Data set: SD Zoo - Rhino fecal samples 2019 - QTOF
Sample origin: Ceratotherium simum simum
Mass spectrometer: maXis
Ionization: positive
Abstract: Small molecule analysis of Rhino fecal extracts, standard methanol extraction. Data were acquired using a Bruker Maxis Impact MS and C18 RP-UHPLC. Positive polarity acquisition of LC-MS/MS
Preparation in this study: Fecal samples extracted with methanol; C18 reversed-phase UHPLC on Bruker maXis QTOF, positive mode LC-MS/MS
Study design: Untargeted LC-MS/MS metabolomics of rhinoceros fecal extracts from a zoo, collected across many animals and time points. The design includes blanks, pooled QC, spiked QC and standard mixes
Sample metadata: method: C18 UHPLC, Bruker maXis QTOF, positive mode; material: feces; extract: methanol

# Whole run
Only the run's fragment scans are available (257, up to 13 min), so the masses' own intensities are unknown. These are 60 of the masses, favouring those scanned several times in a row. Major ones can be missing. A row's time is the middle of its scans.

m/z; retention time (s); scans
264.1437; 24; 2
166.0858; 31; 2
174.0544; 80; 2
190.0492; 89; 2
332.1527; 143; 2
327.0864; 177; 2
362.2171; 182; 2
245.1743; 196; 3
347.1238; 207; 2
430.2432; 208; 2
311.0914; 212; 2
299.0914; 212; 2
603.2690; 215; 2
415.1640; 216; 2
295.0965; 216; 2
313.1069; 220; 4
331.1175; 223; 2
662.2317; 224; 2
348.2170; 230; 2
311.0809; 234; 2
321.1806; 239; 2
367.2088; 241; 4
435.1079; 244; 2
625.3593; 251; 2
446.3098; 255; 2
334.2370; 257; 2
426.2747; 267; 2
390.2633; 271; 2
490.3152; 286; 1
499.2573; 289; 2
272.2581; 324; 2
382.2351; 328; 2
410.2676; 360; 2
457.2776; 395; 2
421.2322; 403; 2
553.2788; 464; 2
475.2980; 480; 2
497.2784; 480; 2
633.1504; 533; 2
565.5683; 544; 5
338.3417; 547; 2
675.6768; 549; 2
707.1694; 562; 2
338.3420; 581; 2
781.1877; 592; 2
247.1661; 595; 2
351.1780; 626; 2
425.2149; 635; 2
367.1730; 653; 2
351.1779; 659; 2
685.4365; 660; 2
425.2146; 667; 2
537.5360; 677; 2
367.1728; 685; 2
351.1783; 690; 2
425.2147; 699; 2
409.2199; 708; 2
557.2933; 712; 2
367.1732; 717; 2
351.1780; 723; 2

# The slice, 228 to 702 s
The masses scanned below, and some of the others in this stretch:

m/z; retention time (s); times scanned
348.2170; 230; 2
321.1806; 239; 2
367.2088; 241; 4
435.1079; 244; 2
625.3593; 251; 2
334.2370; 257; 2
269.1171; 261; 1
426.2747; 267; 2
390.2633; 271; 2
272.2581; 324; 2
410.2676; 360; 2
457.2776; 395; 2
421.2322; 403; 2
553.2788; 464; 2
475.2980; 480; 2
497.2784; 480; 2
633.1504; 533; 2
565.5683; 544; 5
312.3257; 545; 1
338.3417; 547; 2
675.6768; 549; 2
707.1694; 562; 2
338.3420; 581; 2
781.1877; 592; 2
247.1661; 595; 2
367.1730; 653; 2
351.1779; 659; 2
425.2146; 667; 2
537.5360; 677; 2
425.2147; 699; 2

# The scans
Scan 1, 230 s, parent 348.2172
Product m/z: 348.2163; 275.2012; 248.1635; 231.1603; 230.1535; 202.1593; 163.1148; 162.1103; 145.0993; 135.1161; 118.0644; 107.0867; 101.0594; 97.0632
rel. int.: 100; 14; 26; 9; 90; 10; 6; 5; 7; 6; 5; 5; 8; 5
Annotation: The ion is C20H30NO4+. Confidence 0.99.
Assigned peaks: 97.0632: C6H9O+; 101.0594: C5H9O2+; 118.0644: C8H8N+; 135.1161: C10H15+; 145.0993: C11H13+; 162.1103: C7H16NO3+; 202.1593: C14H20N+; 230.1535: C15H20NO+; 248.1635: C15H22NO2+; 275.2012: C18H27O2+; 348.2163: C20H30NO4+ precursor

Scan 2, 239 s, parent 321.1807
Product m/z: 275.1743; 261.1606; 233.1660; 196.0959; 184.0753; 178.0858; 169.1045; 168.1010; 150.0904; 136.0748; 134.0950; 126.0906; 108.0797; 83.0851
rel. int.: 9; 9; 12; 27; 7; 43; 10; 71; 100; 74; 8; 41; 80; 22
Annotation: Likely formula C17H24N2O4 ([M+H]+, ion C17H25N2O4+). Confidence 0.90.
Assigned peaks: 83.0851: C6H11+; 108.0797: C7H10N+; 126.0906: C7H12NO+; 134.0950: C9H12N+; 136.0748: C8H10NO+; 150.0904: C9H12NO+; 168.1010: C9H14NO2+; 178.0858: C10H12NO2+; 196.0959: C10H14NO3+; 275.1743: C16H23N2O2+

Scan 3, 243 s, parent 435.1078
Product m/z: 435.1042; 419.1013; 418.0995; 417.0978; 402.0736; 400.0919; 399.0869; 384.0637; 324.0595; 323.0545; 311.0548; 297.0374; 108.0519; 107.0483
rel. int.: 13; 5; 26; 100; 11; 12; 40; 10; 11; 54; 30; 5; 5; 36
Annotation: Likely formula C24H18O8 ([M+H]+, ion C24H19O8+). Confidence 0.94.
Assigned peaks: 107.0483: C7H7O+; 297.0374: C16H9O6+; 311.0548: C17H11O6+; 323.0545: C18H11O6+; 399.0869: C24H15O6+; 417.0978: C24H17O7+; 435.1042: C24H19O8+ precursor

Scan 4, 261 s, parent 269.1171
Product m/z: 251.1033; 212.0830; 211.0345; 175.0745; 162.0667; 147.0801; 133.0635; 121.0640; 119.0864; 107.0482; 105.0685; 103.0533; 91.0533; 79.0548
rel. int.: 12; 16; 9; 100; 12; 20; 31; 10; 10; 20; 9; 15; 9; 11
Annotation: The ion is C17H17O3+. Confidence 1.00.
Assigned peaks: 79.0548: C6H7+; 91.0533: C7H7+; 103.0533: C8H7+; 105.0685: C8H9+; 107.0482: C7H7O+; 121.0640: C8H9O+; 133.0635: C9H9O+; 147.0801: C10H11O+; 175.0745: C11H11O2+; 251.1033: C17H15O2+

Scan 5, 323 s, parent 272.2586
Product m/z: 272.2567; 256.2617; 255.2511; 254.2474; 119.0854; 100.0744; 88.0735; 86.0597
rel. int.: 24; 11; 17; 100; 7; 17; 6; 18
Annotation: Likely formula C16H33NO2 ([M+H]+, ion C16H34NO2+). Confidence 0.80.
Assigned peaks: 86.0597: C4H8NO+; 100.0744: C5H10NO+; 119.0854: C9H11+; 254.2474: C16H32NO+; 272.2567: C16H34NO2+ precursor
Structure candidates for C16H33NO2 [M+H]+, most likely first: CCCCCCCCCCCCN1CCOC(O)C1 (in silico) 0.11; something else 0.89

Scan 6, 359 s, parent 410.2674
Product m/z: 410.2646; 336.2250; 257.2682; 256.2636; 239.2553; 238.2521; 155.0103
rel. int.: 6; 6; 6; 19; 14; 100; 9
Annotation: Lipid LPE O-14:1 (C19H40NO6P, [M+H]+); chains and positions are not fixed. Confidence 0.92.
Assigned peaks: 155.0103: C3H8O5P+; 238.2521: C16H32N+; 256.2636: C16H34NO+; 410.2646: C19H41NO6P+ precursor

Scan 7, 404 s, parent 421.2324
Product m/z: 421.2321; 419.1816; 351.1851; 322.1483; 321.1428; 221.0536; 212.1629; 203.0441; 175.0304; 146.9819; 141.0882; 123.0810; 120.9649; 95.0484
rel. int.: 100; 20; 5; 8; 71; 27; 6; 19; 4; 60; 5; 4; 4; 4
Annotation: Likely formula C18H39O7P ([M+Na]+, ion C18H39NaO7P+). Confidence 0.98. Class: Organic phosphoric acids and derivatives.
Assigned peaks: 95.0484: C6H7O+; 123.0810: C8H11O+; 141.0882: C6H14NaO2+; 146.9819: C2H5NaO4P+; 221.0536: C6H15NaO5P+; 321.1428: C12H27NaO6P+; 421.2321: C18H39NaO7P+ precursor
Structure candidates for C18H39O7P [M+Na]+, most likely first: Tri(butoxyethyl)phosphate, CCCCOCCOP(=O)(OCCOCCCC)OCCOCCCC 0.17; something else 0.83

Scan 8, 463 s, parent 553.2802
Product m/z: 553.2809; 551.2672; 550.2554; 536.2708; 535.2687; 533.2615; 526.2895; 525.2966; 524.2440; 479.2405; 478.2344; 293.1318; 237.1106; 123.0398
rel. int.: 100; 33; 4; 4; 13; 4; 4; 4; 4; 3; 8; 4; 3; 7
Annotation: Best formula C31H33FN8O as [M+H]+; not identified further.
Assigned peaks: 237.1106: C14H13N4+; 535.2687: C31H32FN8+; 553.2809: C31H34FN8O+ precursor

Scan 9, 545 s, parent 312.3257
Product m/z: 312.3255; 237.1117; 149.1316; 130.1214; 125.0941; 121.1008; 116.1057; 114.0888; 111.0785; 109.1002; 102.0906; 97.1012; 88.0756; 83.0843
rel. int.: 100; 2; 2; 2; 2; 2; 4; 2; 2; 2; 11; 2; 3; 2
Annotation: Likely formula C20H41NO ([M+H]+, ion C20H42NO+). Confidence 0.95. Class: Fatty Acyls.
Assigned peaks: 83.0843: C6H11+; 88.0756: C4H10NO+; 97.1012: C7H13+; 102.0906: C5H12NO+; 109.1002: C8H13+; 116.1057: C6H14NO+; 121.1008: C9H13+; 125.0941: C8H13O+; 130.1214: C7H16NO+; 149.1316: C11H17+; 312.3255: C20H42NO+ precursor
Structure candidates for C20H41NO [M+H]+, most likely first: Icosanamide, CCCCCCCCCCCCCCCCCCCC(N)=O 0.16; 3,7,11,15-tetramethylhexadecanamide, CC(C)CCCC(C)CCCC(C)CCCC(C)CC(N)=O 0.10; something else 0.74

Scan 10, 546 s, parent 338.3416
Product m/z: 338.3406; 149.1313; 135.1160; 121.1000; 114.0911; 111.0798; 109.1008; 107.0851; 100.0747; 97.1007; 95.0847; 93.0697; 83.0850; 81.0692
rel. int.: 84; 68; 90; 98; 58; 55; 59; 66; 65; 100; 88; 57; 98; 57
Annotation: The ion is C22H44NO+. Confidence 1.00. Class: Fatty Acyls.
Assigned peaks: 81.0692: C6H9+; 83.0850: C6H11+; 93.0697: C7H9+; 95.0847: C7H11+; 97.1007: C7H13+; 100.0747: C5H10NO+; 107.0851: C8H11+; 109.1008: C8H13+; 111.0798: C7H11O+; 114.0911: C6H12NO+; 121.1000: C9H13+; 135.1160: C10H15+; 149.1313: C11H17+; 338.3406: C22H44NO+ precursor

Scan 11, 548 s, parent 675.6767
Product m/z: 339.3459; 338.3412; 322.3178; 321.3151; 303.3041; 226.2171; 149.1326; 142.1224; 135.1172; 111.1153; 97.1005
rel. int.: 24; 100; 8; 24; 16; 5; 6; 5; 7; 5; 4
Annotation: The ion is C44H87N2O2+. Confidence 1.00. Class: Fatty Acyls.
Assigned peaks: 97.1005: C7H13+; 111.1153: C8H15+; 135.1172: C10H15+; 142.1224: C8H16NO+; 149.1326: C11H17+; 226.2171: C14H28NO+; 303.3041: C22H39+; 321.3151: C22H41O+; 338.3412: C22H44NO+

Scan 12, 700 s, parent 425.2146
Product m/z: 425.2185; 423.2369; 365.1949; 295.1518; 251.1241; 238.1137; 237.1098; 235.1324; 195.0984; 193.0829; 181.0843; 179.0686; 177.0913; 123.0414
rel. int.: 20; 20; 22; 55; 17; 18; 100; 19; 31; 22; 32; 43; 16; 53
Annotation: Likely formula C20H34O8 ([M+Na]+, ion C20H34NaO8+). Confidence 0.90.
Assigned peaks: 123.0414: C5H8NaO2+; 177.0913: C11H13O2+; 179.0686: C10H11O3+; 181.0843: C10H13O3+; 193.0829: C9H14NaO3+; 195.0984: C9H16NaO3+; 235.1324: C14H19O3+; 251.1241: C12H20NaO4+; 365.1949: C20H29O6+

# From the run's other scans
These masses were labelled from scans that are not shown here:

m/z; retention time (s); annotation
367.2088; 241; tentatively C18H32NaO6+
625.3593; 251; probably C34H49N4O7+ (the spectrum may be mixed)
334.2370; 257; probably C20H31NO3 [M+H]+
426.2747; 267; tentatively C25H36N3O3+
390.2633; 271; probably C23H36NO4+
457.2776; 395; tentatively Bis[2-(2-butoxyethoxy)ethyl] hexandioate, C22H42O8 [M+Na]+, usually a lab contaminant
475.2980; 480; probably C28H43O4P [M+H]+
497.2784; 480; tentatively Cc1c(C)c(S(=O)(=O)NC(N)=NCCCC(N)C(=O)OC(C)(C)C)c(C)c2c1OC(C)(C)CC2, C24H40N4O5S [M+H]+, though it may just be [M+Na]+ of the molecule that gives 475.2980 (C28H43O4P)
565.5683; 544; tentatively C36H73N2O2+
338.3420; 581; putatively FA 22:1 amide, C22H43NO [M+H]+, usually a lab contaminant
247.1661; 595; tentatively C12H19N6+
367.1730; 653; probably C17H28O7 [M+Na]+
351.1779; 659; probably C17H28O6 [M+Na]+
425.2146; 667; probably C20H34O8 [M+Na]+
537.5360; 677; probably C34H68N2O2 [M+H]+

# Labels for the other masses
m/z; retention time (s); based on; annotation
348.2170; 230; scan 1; C20H30NO4+
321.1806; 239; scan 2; probably C17H24N2O4 [M+H]+
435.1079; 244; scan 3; probably C24H18O8 [M+H]+
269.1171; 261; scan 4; C17H17O3+
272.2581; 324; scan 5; probably C16H33NO2 [M+H]+
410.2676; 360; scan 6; LPE O-14:1, C19H40NO6P [M+H]+
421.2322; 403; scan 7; probably C18H39O7P [M+Na]+
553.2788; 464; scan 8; probably C31H33FN8O [M+H]+
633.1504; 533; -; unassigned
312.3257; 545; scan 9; probably C20H41NO [M+H]+
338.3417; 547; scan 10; C22H44NO+
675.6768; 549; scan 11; C44H87N2O2+
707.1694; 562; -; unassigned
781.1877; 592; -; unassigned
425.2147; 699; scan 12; probably C20H34O8 [M+Na]+